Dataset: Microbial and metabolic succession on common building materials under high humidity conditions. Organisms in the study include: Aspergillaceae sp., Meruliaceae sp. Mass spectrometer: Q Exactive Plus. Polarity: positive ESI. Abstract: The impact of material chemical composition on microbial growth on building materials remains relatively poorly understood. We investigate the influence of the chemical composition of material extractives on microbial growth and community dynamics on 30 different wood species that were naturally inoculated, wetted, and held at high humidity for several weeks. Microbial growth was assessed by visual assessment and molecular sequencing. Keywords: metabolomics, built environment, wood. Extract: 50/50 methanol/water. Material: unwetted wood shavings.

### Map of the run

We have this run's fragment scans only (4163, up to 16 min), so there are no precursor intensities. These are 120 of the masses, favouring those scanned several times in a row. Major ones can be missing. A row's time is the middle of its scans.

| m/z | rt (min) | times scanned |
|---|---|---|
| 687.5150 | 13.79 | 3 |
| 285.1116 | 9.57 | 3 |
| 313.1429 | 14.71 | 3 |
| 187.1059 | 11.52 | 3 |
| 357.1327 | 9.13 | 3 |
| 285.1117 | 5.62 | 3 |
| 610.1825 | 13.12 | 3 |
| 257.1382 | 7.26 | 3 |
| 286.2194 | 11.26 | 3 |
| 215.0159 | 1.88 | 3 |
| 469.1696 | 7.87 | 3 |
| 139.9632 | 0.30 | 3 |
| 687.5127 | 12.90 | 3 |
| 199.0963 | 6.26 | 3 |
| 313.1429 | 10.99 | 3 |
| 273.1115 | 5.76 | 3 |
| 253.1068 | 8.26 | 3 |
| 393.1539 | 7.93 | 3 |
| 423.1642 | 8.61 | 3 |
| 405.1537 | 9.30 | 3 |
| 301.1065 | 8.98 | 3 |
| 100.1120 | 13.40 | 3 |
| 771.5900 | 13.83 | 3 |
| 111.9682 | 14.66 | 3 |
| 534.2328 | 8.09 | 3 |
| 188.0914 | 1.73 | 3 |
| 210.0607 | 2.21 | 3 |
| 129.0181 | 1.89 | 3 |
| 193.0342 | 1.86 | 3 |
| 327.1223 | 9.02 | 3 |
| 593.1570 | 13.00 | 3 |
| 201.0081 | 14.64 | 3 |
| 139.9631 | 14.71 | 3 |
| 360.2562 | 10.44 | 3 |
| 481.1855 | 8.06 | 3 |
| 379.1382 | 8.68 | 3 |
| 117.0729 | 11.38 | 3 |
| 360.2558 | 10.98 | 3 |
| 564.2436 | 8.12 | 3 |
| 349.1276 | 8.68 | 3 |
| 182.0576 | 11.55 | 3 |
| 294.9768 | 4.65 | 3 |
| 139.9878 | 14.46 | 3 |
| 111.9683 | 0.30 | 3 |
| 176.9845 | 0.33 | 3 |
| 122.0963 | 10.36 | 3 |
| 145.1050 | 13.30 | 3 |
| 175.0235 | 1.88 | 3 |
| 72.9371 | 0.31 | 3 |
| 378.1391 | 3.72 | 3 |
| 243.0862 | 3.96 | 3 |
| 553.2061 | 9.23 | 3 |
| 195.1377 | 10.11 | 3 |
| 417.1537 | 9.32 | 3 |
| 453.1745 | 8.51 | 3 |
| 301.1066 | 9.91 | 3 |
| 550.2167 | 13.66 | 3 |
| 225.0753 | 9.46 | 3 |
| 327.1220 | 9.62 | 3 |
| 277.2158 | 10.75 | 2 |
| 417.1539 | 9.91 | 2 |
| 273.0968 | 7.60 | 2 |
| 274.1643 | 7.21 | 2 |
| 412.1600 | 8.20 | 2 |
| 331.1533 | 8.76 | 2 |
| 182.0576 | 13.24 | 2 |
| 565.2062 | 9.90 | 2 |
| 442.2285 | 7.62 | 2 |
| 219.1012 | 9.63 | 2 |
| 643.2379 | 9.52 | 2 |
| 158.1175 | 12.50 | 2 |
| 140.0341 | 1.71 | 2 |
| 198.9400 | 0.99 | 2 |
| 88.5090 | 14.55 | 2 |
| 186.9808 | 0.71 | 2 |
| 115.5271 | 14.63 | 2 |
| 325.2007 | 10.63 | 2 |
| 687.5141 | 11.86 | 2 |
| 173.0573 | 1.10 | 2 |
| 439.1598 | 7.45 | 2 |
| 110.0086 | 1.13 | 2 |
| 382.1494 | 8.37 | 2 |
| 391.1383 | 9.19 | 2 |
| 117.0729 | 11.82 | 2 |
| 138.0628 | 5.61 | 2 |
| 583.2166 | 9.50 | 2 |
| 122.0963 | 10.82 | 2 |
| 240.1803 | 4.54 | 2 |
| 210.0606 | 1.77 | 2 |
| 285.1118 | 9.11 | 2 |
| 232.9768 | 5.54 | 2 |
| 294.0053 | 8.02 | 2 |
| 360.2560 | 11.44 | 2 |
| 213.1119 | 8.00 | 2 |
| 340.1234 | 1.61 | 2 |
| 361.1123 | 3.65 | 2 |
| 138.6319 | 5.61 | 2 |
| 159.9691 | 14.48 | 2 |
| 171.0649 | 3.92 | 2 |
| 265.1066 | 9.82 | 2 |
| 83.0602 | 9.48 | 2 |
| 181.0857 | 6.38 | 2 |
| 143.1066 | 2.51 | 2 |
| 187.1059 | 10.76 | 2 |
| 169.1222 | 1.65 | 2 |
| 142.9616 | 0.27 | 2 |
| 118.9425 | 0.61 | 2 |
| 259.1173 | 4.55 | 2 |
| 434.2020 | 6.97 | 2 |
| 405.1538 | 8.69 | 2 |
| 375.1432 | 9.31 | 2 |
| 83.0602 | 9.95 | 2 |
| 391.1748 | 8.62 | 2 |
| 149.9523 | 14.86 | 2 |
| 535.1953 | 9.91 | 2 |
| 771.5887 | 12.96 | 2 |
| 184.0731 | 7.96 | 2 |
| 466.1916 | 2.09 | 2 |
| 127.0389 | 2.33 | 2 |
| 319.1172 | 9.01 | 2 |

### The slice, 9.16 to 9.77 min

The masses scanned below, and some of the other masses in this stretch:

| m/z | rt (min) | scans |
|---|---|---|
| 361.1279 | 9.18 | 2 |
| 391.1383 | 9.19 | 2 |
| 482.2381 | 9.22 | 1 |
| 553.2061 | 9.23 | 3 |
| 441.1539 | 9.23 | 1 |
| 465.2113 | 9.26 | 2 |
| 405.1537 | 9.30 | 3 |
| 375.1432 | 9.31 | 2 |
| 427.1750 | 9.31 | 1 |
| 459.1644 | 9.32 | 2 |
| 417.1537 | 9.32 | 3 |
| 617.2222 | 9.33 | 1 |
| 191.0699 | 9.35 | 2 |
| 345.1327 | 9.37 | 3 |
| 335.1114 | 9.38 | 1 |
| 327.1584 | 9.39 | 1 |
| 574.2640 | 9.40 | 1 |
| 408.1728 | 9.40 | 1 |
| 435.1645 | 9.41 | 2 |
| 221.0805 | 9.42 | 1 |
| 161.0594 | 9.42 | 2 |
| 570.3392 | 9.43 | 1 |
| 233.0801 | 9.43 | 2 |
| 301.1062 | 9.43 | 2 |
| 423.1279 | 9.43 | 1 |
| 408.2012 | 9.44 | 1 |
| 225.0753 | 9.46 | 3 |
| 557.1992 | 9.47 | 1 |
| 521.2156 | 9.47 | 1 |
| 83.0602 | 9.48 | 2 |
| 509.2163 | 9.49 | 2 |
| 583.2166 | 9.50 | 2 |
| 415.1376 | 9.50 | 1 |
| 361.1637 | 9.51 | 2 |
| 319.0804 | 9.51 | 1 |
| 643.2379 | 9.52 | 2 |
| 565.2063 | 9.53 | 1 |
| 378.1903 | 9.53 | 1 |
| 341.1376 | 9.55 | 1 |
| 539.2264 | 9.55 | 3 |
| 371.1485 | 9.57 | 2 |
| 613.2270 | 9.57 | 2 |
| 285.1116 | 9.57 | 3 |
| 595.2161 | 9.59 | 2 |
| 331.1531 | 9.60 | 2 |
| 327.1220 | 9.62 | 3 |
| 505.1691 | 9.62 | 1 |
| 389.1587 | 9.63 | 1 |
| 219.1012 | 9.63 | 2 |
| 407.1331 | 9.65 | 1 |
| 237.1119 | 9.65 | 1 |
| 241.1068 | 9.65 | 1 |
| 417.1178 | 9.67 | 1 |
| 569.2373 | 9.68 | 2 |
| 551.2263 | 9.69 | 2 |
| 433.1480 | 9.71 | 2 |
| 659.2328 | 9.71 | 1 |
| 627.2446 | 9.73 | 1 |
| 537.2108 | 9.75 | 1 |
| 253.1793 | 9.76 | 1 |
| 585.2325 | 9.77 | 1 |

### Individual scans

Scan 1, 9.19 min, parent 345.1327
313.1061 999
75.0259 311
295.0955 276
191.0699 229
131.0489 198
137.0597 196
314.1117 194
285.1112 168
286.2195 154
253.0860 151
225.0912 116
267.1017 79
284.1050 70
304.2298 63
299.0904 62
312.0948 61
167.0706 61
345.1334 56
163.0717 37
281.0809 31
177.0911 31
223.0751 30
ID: Composition C19H21O6+; not identified further.
Fragment ions:
  131.0489: C9H7O+
  137.0597: C8H9O2+
  167.0706: C9H11O3+
  191.0699: C11H11O3+
  225.0912: C15H13O2+
  253.0860: C16H13O3+
  267.1017: C17H15O3+
  285.1112: C17H17O4+
  295.0955: C18H15O4+
  299.0904: C17H15O5+
  313.1061: C18H17O5+
  345.1334: C19H21O6+ precursor

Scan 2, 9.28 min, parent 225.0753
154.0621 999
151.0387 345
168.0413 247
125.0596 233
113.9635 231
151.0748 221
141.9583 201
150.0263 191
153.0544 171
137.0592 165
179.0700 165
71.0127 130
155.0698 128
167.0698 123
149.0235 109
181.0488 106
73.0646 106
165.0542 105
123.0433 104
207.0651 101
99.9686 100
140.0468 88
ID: C11H13O5+; most likely C11H12O5 as [M+H]+. No structure assigned.
Fragment ions:
  71.0127: C3H3O2+
  73.0646: C4H9O+
  123.0433: C7H7O2+
  125.0596: C7H9O2+
  137.0592: C8H9O2+
  149.0235: C8H5O3+
  151.0387: C8H7O3+
  151.0748: C9H11O2+
  153.0544: C8H9O3+
  154.0621: C8H10O3+•
  155.0698: C8H11O3+
  165.0542: C9H9O3+
  167.0698: C9H11O3+
  168.0413: C8H8O4+•
  179.0700: C10H11O3+
  181.0488: C9H9O4+
  207.0651: C11H11O4+

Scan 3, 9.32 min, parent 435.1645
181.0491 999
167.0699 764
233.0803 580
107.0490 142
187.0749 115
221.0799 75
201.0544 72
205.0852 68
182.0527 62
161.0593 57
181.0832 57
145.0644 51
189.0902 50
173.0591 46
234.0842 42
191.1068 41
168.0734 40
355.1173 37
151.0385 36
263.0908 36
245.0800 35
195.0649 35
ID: C22H27O9+; most likely C22H26O9 as [M+H]+. No structure assigned. Class: Furanoid lignans.
Ranked candidates for C22H26O9 [M+H]+:
  Ciwujiatone, COc1cc(C(=O)C2COC(c3cc(OC)c(O)c(OC)c3)C2CO)cc(OC)c1O (0.45)
  COc1cc(C2OCC3C2COC3(O)c2cc(OC)c(O)c(OC)c2)cc(OC)c1O (in silico) (0.03)
  not listed (0.52)
Fragment ions:
  107.0490: C7H7O+
  145.0644: C10H9O+
  161.0593: C10H9O2+
  167.0699: C9H11O3+
  173.0591: C11H9O2+
  181.0491: C9H9O4+
  187.0749: C12H11O2+
  189.0902: C12H13O2+
  191.1068: C12H15O2+
  201.0544: C12H9O3+
  205.0852: C12H13O3+
  221.0799: C12H13O4+
  233.0803: C13H13O4+

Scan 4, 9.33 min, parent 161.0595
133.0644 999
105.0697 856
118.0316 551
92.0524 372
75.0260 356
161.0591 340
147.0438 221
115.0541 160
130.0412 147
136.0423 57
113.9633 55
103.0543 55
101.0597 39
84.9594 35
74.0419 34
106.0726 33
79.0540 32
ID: Composition C10H9O2+; not identified further.
Fragment ions:
  103.0543: C8H7+
  105.0697: C8H9+
  115.0541: C9H7+
  130.0412: C9H6O+•
  133.0644: C9H9O+
  147.0438: C9H7O2+
  161.0591: C10H9O2+ precursor

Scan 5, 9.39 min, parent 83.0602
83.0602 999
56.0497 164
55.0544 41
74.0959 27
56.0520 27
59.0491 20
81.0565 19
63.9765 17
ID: C4H7N2+; most likely C4H6N2 as [M+H]+. No structure assigned. Class: Azoles.
Ranked candidates for C4H6N2 [M+H]+:
  Fomepizole, Cc1cn[nH]c1 (0.36)
  4-methylimidazole, Cc1cnc[nH]1 (0.06)
  not listed (0.58)
Fragment ions:
  56.0497: C3H6N+

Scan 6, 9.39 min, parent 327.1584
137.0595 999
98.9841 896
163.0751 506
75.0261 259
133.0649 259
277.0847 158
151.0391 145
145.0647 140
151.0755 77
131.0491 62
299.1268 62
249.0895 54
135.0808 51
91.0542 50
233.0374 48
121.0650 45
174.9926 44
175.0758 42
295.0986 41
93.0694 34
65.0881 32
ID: Composition C20H23O4+; not identified further.
Fragment ions:
  91.0542: C7H7+
  121.0650: C8H9O+
  131.0491: C9H7O+
  133.0649: C9H9O+
  135.0808: C9H11O+
  137.0595: C8H9O2+
  145.0647: C10H9O+
  151.0391: C8H7O3+
  151.0755: C9H11O2+
  163.0751: C10H11O2+
  175.0758: C11H11O2+
  299.1268: C18H19O4+

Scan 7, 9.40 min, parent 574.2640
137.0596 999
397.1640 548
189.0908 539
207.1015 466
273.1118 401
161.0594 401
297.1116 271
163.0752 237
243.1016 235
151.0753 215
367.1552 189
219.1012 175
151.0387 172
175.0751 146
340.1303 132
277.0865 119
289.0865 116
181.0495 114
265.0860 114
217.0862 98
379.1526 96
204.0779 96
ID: C30H40NO10+; most likely C30H36O10 as [M+NH4]+. No structure assigned.
Ranked candidates for C30H36O10 [M+NH4]+:
  COc1cc(C(O)C(CO)Oc2ccc(C3Oc4c(OC)cc(CCCO)cc4C3CO)cc2OC)ccc1O (0.19)
  not listed (0.81)
Fragment ions:
  137.0596: C8H9O2+
  151.0387: C8H7O3+
  151.0753: C9H11O2+
  161.0594: C10H9O2+
  163.0752: C10H11O2+
  175.0751: C11H11O2+
  181.0495: C9H9O4+
  189.0908: C12H13O2+
  207.1015: C12H15O3+
  217.0862: C13H13O3+
  219.1012: C13H15O3+
  243.1016: C15H15O3+
  265.0860: C17H13O3+
  273.1118: C16H17O4+
  277.0865: C18H13O3+
  289.0865: C19H13O3+
  297.1116: C18H17O4+
  340.1303: C20H20O5+•
  367.1552: C22H23O5+
  379.1526: C23H23O5+
  397.1640: C23H25O6+

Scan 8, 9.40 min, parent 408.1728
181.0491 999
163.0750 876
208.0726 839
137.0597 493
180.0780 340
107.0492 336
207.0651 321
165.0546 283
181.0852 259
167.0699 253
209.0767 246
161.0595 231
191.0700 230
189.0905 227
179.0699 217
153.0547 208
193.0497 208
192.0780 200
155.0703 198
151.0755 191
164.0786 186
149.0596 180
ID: Small ions: 155.0703 C8H11O3+, 153.0547 C8H9O3+, 151.0755 C9H11O2+, 107.0492 C7H7O+.

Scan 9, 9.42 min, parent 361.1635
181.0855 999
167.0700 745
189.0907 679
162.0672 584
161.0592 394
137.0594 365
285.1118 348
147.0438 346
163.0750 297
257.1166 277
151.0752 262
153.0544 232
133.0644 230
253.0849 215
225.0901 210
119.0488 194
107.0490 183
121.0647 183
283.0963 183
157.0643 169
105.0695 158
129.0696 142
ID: Composition C20H25O6+; not identified further.
Fragment ions:
  105.0695: C8H9+
  107.0490: C7H7O+
  119.0488: C8H7O+
  121.0647: C8H9O+
  129.0696: C10H9+
  133.0644: C9H9O+
  137.0594: C8H9O2+
  147.0438: C9H7O2+
  151.0752: C9H11O2+
  153.0544: C8H9O3+
  157.0643: C11H9O+
  161.0592: C10H9O2+
  162.0672: C10H10O2+•
  163.0750: C10H11O2+
  167.0700: C9H11O3+
  181.0855: C10H13O3+
  189.0907: C12H13O2+
  225.0901: C15H13O2+
  257.1166: C16H17O3+
  283.0963: C17H15O4+
  285.1118: C17H17O4+

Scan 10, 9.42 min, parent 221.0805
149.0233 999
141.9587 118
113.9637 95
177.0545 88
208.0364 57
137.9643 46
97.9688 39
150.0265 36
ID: Composition C12H13O4+; not identified further. Possibly formed in the source.
Fragment ions:
  149.0233: C8H5O3+
  177.0545: C10H9O3+

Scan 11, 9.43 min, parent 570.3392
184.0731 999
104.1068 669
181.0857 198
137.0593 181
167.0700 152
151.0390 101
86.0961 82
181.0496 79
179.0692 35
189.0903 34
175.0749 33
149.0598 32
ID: A weak lead: LPC 18:1;O3, C26H52NO10P, [M+H]+.
Fragment ions:
  86.0961: C5H12N+
  104.1068: C5H14NO+
  137.0593: C8H9O2+
  151.0390: C8H7O3+
  167.0700: C9H11O3+
  181.0496: C9H9O4+
  181.0857: C10H13O3+
  184.0731: C5H15NO4P+

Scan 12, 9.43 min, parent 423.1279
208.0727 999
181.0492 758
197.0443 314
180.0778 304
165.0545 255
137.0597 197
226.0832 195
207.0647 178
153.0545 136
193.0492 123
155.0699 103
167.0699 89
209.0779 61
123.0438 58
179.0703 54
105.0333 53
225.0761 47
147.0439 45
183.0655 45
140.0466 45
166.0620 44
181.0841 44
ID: C20H23O10+; most likely C20H22O10 as [M+H]+. No structure assigned.
Ranked candidates for C20H22O10 [M+H]+:
  COc1cc(C(=O)C(CO)Oc2c(OC)cc(C(=O)O)cc2OC)cc(OC)c1O (0.47)
  not listed (0.53)
Fragment ions:
  105.0333: C7H5O+
  123.0438: C7H7O2+
  137.0597: C8H9O2+
  147.0439: C9H7O2+
  153.0545: C8H9O3+
  155.0699: C8H11O3+
  165.0545: C9H9O3+
  167.0699: C9H11O3+
  179.0703: C10H11O3+
  180.0778: C10H12O3+•
  181.0492: C9H9O4+
  183.0655: C9H11O4+
  193.0492: C10H9O4+
  197.0443: C9H9O5+
  207.0647: C11H11O4+
  208.0727: C11H12O4+•
  225.0761: C11H13O5+
  226.0832: C11H14O5+•

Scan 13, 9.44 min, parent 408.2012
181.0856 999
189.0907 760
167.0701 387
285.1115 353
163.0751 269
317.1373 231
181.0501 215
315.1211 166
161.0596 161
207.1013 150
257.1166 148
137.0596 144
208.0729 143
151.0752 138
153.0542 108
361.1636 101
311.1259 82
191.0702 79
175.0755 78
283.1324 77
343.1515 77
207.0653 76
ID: C21H30NO7+; most likely C21H26O7 as [M+NH4]+. No structure assigned.
Fragment ions:
  137.0596: C8H9O2+
  151.0752: C9H11O2+
  153.0542: C8H9O3+
  161.0596: C10H9O2+
  163.0751: C10H11O2+
  167.0701: C9H11O3+
  175.0755: C11H11O2+
  181.0501: C9H9O4+
  181.0856: C10H13O3+
  189.0907: C12H13O2+
  191.0702: C11H11O3+
  207.0653: C11H11O4+
  207.1013: C12H15O3+
  208.0729: C11H12O4+•
  257.1166: C16H17O3+
  283.1324: C18H19O3+
  315.1211: C18H19O5+
  317.1373: C18H21O5+
  361.1636: C20H25O6+

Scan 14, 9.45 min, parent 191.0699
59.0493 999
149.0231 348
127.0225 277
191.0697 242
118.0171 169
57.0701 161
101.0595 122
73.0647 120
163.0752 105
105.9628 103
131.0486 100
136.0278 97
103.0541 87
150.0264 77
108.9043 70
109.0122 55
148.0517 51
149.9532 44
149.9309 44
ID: Composition C11H11O3+; not identified further.
Fragment ions:
  59.0493: C3H7O+
  103.0541: C8H7+
  131.0486: C9H7O+
  149.0231: C8H5O3+
  163.0752: C10H11O2+
  191.0697: C11H11O3+ precursor

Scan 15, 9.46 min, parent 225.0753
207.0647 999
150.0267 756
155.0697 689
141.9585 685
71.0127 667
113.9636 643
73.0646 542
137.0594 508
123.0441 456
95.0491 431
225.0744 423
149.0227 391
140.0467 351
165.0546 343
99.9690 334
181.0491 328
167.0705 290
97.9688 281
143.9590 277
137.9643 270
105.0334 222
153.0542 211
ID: C11H13O5+; most likely C11H12O5 as [M+H]+. No structure assigned.
Fragment ions:
  71.0127: C3H3O2+
  73.0646: C4H9O+
  95.0491: C6H7O+
  105.0334: C7H5O+
  123.0441: C7H7O2+
  137.0594: C8H9O2+
  140.0467: C7H8O3+•
  149.0227: C8H5O3+
  153.0542: C8H9O3+
  155.0697: C8H11O3+
  165.0546: C9H9O3+
  167.0705: C9H11O3+
  181.0491: C9H9O4+
  207.0647: C11H11O4+
  225.0744: C11H13O5+ precursor

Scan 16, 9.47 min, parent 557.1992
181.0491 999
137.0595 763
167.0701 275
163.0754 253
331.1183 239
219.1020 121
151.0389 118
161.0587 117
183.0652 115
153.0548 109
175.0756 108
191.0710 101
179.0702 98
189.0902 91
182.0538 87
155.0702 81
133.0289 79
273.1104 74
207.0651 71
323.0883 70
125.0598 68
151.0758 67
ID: Small ions: 155.0702 C8H11O3+, 153.0548 C8H9O3+, 151.0758 C9H11O2+, 125.0598 C7H9O2+.

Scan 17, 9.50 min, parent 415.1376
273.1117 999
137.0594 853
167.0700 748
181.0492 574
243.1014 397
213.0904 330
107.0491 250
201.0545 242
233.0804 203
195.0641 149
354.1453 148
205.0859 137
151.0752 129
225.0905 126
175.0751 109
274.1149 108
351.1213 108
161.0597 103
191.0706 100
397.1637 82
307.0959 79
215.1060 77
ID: [M+H]+ of C22H22O8; best candidate, uncertain: COc1cc(C=C(C=O)C(C=O)=Cc2cc(OC)c(O)c(OC)c2)cc(OC)c1O. This scan alone may not settle the call.
Ranked candidates for C22H22O8 [M+H]+:
  COc1cc(C=C(C=O)C(C=O)=Cc2cc(OC)c(O)c(OC)c2)cc(OC)c1O (0.60)
  not listed (0.40)
Fragment ions:
  107.0491: C7H7O+
  137.0594: C8H9O2+
  151.0752: C9H11O2+
  161.0597: C10H9O2+
  167.0700: C9H11O3+
  175.0751: C11H11O2+
  181.0492: C9H9O4+
  191.0706: C11H11O3+
  195.0641: C10H11O4+
  201.0545: C12H9O3+
  205.0859: C12H13O3+
  213.0904: C14H13O2+
  215.1060: C14H15O2+
  225.0905: C15H13O2+
  233.0804: C13H13O4+
  243.1014: C15H15O3+
  273.1117: C16H17O4+
  307.0959: C19H15O4+
  351.1213: C21H19O5+
  354.1453: C21H22O5+•

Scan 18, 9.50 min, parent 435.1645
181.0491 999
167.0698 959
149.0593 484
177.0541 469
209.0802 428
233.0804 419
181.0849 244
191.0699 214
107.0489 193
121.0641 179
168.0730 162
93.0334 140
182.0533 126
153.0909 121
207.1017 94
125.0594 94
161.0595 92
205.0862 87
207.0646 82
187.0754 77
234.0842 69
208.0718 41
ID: C22H27O9+; most likely C22H26O9 as [M+H]+. No structure assigned.
Fragment ions:
  93.0334: C6H5O+
  107.0489: C7H7O+
  121.0641: C8H9O+
  125.0594: C7H9O2+
  149.0593: C9H9O2+
  153.0909: C9H13O2+
  161.0595: C10H9O2+
  167.0698: C9H11O3+
  177.0541: C10H9O3+
  181.0491: C9H9O4+
  181.0849: C10H13O3+
  187.0754: C12H11O2+
  191.0699: C11H11O3+
  205.0862: C12H13O3+
  207.0646: C11H11O4+
  207.1017: C12H15O3+
  209.0802: C11H13O4+
  233.0804: C13H13O4+

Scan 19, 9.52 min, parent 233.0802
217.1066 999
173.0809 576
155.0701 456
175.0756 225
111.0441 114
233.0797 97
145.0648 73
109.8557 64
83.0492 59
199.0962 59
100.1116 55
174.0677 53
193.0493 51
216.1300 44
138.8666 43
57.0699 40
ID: Composition C13H13O4+; not identified further. This scan alone may not settle the call.

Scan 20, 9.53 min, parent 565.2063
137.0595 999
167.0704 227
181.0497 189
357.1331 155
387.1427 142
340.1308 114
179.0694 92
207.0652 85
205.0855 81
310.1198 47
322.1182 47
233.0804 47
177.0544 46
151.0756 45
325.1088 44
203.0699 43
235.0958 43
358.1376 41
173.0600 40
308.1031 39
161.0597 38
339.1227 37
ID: Tentative composition C31H33O10+.
Fragment ions:
  137.0595: C8H9O2+
  151.0756: C9H11O2+
  167.0704: C9H11O3+
  177.0544: C10H9O3+
  179.0694: C10H11O3+
  181.0497: C9H9O4+
  203.0699: C12H11O3+
  205.0855: C12H13O3+
  207.0652: C11H11O4+
  233.0804: C13H13O4+
  235.0958: C13H15O4+
  340.1308: C20H20O5+•
  357.1331: C20H21O6+
  387.1427: C21H23O7+

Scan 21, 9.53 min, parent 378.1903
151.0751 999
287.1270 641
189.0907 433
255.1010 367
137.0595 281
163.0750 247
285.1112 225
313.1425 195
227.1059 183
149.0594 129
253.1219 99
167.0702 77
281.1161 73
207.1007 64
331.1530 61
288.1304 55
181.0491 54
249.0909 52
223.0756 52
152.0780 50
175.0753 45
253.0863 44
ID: Tentatively Dihydrodehydrodiconiferyl alcohol, COc1cc(C2Oc3c(OC)cc(CCCO)cc3C2CO)ccc1O or a related isomer (C20H24O6, [M+NH4]+).
Ranked candidates for C20H24O6 [M+NH4]+:
  Dihydrodehydrodiconiferyl alcohol, COc1cc(C2Oc3c(OC)cc(CCCO)cc3C2CO)ccc1O (0.36)
  COc1cc(C2Oc3c(OC)cc(C(O)C(C)O)cc3C2C)ccc1O (0.06)
  not listed (0.58)
Fragment ions:
  137.0595: C8H9O2+
  149.0594: C9H9O2+
  151.0751: C9H11O2+
  163.0750: C10H11O2+
  167.0702: C9H11O3+
  175.0753: C11H11O2+
  181.0491: C9H9O4+
  189.0907: C12H13O2+
  207.1007: C12H15O3+
  227.1059: C15H15O2+
  249.0909: C17H13O2+
  253.1219: C17H17O2+
  281.1161: C18H17O3+
  285.1112: C17H17O4+
  287.1270: C17H19O4+
  313.1425: C19H21O4+
  331.1530: C19H23O5+

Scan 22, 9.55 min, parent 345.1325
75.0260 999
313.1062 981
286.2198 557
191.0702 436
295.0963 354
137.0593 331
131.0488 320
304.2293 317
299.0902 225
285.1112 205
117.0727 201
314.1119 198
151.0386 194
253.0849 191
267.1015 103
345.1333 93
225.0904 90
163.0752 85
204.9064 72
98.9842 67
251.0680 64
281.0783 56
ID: Tentative composition C19H21O6+.
Fragment ions:
  131.0488: C9H7O+
  137.0593: C8H9O2+
  151.0386: C8H7O3+
  163.0752: C10H11O2+
  191.0702: C11H11O3+
  225.0904: C15H13O2+
  253.0849: C16H13O3+
  267.1015: C17H15O3+
  285.1112: C17H17O4+
  295.0963: C18H15O4+
  299.0902: C17H15O5+
  313.1062: C18H17O5+
  345.1333: C19H21O6+ precursor

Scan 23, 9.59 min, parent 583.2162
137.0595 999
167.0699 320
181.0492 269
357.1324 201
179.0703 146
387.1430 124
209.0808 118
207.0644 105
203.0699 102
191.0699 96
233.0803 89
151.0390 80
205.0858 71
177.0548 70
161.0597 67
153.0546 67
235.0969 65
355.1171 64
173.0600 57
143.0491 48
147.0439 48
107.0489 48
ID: Composition C31H35O11+; not identified further. Class: Furanoid lignans.
Fragment ions:
  107.0489: C7H7O+
  137.0595: C8H9O2+
  143.0491: C10H7O+
  147.0439: C9H7O2+
  151.0390: C8H7O3+
  153.0546: C8H9O3+
  161.0597: C10H9O2+
  167.0699: C9H11O3+
  173.0600: C11H9O2+
  177.0548: C10H9O3+
  179.0703: C10H11O3+
  181.0492: C9H9O4+
  191.0699: C11H11O3+
  203.0699: C12H11O3+
  205.0858: C12H13O3+
  207.0644: C11H11O4+
  209.0808: C11H13O4+
  233.0803: C13H13O4+
  235.0969: C13H15O4+
  355.1171: C20H19O6+
  357.1324: C20H21O6+
  387.1430: C21H23O7+

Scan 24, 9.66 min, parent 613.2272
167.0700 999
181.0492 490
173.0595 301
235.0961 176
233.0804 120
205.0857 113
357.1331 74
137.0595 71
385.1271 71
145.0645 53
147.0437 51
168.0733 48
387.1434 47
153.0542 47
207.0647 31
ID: Tentative composition C32H37O12+. Class: Furanoid lignans.
Fragment ions:
  137.0595: C8H9O2+
  145.0645: C10H9O+
  147.0437: C9H7O2+
  153.0542: C8H9O3+
  167.0700: C9H11O3+
  173.0595: C11H9O2+
  181.0492: C9H9O4+
  205.0857: C12H13O3+
  233.0804: C13H13O4+
  235.0961: C13H15O4+
  357.1331: C20H21O6+
  385.1271: C21H21O7+
  387.1434: C21H23O7+

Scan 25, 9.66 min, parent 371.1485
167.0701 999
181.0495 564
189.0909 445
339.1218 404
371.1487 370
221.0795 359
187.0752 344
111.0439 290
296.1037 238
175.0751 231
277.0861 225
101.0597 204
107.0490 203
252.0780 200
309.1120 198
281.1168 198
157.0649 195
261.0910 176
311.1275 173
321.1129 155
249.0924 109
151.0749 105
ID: Composition C21H23O6+; not identified further.
Fragment ions:
  101.0597: C5H9O2+
  107.0490: C7H7O+
  111.0439: C6H7O2+
  151.0749: C9H11O2+
  157.0649: C11H9O+
  167.0701: C9H11O3+
  175.0751: C11H11O2+
  181.0495: C9H9O4+
  187.0752: C12H11O2+
  189.0909: C12H13O2+
  252.0780: C16H12O3+•
  261.0910: C18H13O2+
  277.0861: C18H13O3+
  281.1168: C18H17O3+
  296.1037: C18H16O4+•
  309.1120: C19H17O4+
  311.1275: C19H19O4+
  321.1129: C20H17O4+
  339.1218: C20H19O5+
  371.1487: C21H23O6+ precursor

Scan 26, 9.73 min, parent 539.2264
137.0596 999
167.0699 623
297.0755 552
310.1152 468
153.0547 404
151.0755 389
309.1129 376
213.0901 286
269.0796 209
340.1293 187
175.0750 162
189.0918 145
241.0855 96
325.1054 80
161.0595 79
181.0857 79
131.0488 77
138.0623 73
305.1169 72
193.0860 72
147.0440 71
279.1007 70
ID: Tentative composition C30H35O9+.
Ranked candidates for C30H34O9 [M+H]+:
  Spathulatol, COc1cc(C2Oc3c(OC)cc4c(c3C2CO)C(c2ccc(O)c(OC)c2)C(CO)C(CO)C4)ccc1O (0.29)
  not listed (0.71)
Fragment ions:
  131.0488: C9H7O+
  137.0596: C8H9O2+
  147.0440: C9H7O2+
  151.0755: C9H11O2+
  153.0547: C8H9O3+
  161.0595: C10H9O2+
  167.0699: C9H11O3+
  175.0750: C11H11O2+
  181.0857: C10H13O3+
  189.0918: C12H13O2+
  193.0860: C11H13O3+
  213.0901: C14H13O2+
  241.0855: C15H13O3+
  269.0796: C16H13O4+
  279.1007: C18H15O3+
  297.0755: C17H13O5+
  305.1169: C20H17O3+
  309.1129: C19H17O4+
  325.1054: C19H17O5+
  340.1293: C20H20O5+•

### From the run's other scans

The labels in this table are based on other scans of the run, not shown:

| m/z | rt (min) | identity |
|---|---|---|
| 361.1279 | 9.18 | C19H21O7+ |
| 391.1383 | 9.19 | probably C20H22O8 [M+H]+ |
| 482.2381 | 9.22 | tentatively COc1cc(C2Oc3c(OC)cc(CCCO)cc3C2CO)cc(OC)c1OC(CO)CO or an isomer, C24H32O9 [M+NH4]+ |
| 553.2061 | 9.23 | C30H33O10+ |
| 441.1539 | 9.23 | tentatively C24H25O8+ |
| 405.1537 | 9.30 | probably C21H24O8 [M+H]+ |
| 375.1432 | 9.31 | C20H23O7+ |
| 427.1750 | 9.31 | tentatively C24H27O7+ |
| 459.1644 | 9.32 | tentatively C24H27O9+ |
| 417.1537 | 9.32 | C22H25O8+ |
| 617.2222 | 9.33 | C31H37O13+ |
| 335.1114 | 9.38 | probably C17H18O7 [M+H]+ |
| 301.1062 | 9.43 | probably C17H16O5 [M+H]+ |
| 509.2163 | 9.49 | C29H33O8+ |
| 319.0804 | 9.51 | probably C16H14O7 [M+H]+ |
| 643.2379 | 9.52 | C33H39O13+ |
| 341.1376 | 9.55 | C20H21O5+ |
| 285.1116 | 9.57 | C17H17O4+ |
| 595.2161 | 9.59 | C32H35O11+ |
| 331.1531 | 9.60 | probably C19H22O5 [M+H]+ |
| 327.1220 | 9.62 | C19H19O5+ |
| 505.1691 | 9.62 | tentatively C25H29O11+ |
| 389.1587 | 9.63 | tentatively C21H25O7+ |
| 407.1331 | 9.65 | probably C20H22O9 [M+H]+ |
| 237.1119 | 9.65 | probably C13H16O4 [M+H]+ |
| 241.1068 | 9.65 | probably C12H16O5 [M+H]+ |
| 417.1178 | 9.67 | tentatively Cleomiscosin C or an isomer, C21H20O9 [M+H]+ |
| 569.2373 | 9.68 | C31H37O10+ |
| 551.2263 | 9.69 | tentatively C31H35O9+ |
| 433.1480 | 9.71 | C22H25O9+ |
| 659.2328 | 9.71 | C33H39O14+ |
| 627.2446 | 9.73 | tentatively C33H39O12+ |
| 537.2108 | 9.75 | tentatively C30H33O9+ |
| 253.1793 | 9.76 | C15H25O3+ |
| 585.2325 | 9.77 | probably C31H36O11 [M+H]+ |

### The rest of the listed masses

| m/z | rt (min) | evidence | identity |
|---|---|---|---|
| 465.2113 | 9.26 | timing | probably [M+H]+ of the molecule that gives 482.2381 (C24H32O9) |
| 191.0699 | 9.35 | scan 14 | C11H11O3+ |
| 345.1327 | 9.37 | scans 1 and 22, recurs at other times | C19H21O6+ (perhaps background, or a peak's tail) |
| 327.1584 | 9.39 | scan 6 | C20H23O4+ |
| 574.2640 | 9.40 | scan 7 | probably C30H36O10 [M+NH4]+ |
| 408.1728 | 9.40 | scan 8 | no label |
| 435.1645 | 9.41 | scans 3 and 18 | probably C22H26O9 [M+H]+ |
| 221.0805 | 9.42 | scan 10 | probably C12H13O4+ |
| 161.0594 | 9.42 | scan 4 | C10H9O2+ |
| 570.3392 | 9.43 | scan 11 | tentatively LPC 18:1;O3, C26H52NO10P [M+H]+ |
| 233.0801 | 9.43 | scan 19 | probably C13H13O4+ |
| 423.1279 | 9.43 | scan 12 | probably C20H22O10 [M+H]+ |
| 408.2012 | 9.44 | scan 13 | probably C21H26O7 [M+NH4]+ |
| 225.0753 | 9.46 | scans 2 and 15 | probably C11H12O5 [M+H]+ |
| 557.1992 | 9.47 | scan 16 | no label |
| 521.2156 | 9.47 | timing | probably [M+H-2H2O]+ of the molecule that gives 574.2640 (C30H36O10) |
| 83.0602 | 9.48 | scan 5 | probably C4H6N2 [M+H]+ |
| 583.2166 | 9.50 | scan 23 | C31H35O11+ |
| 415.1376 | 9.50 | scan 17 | tentatively COc1cc(C=C(C=O)C(C=O)=Cc2cc(OC)c(O)c(OC)c2)cc(OC)c1O, C22H22O8 [M+H]+ |
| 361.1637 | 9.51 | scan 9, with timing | probably [M+H]+ of the molecule that gives 378.1903 (tentatively Dihydrodehydrodiconiferyl alcohol or an isomer) |
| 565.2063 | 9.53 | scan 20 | tentatively C31H33O10+ |
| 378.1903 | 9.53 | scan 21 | tentatively Dihydrodehydrodiconiferyl alcohol or an isomer, C20H24O6 [M+NH4]+ |
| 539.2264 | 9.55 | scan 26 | tentatively C30H35O9+ |
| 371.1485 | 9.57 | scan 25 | C21H23O6+ |
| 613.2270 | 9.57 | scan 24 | tentatively C32H37O12+ |
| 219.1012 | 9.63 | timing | probably [M+H-H2O]+ of the molecule that gives 237.1119 (C13H16O4) |

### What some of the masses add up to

- At 9.22 min, 2 masses probably come from one molecule, tentatively COc1cc(C2Oc3c(OC)cc(CCCO)cc3C2CO)cc(OC)c1OC(CO)CO or an isomer (C24H32O9): 482.2381 [M+NH4]+ and 465.2113 [M+H]+.
- At 9.40 min, 2 masses probably come from one molecule, C30H36O10: 574.2640 [M+NH4]+ and 521.2156 [M+H-2H2O]+.
- At 9.53 min, 2 masses probably come from one molecule, tentatively Dihydrodehydrodiconiferyl alcohol or an isomer (C20H24O6): 378.1903 [M+NH4]+ and 361.1637 [M+H]+.
- At 9.65 min, 2 masses probably come from one molecule, C13H16O4: 237.1119 [M+H]+ and 219.1012 [M+H-H2O]+.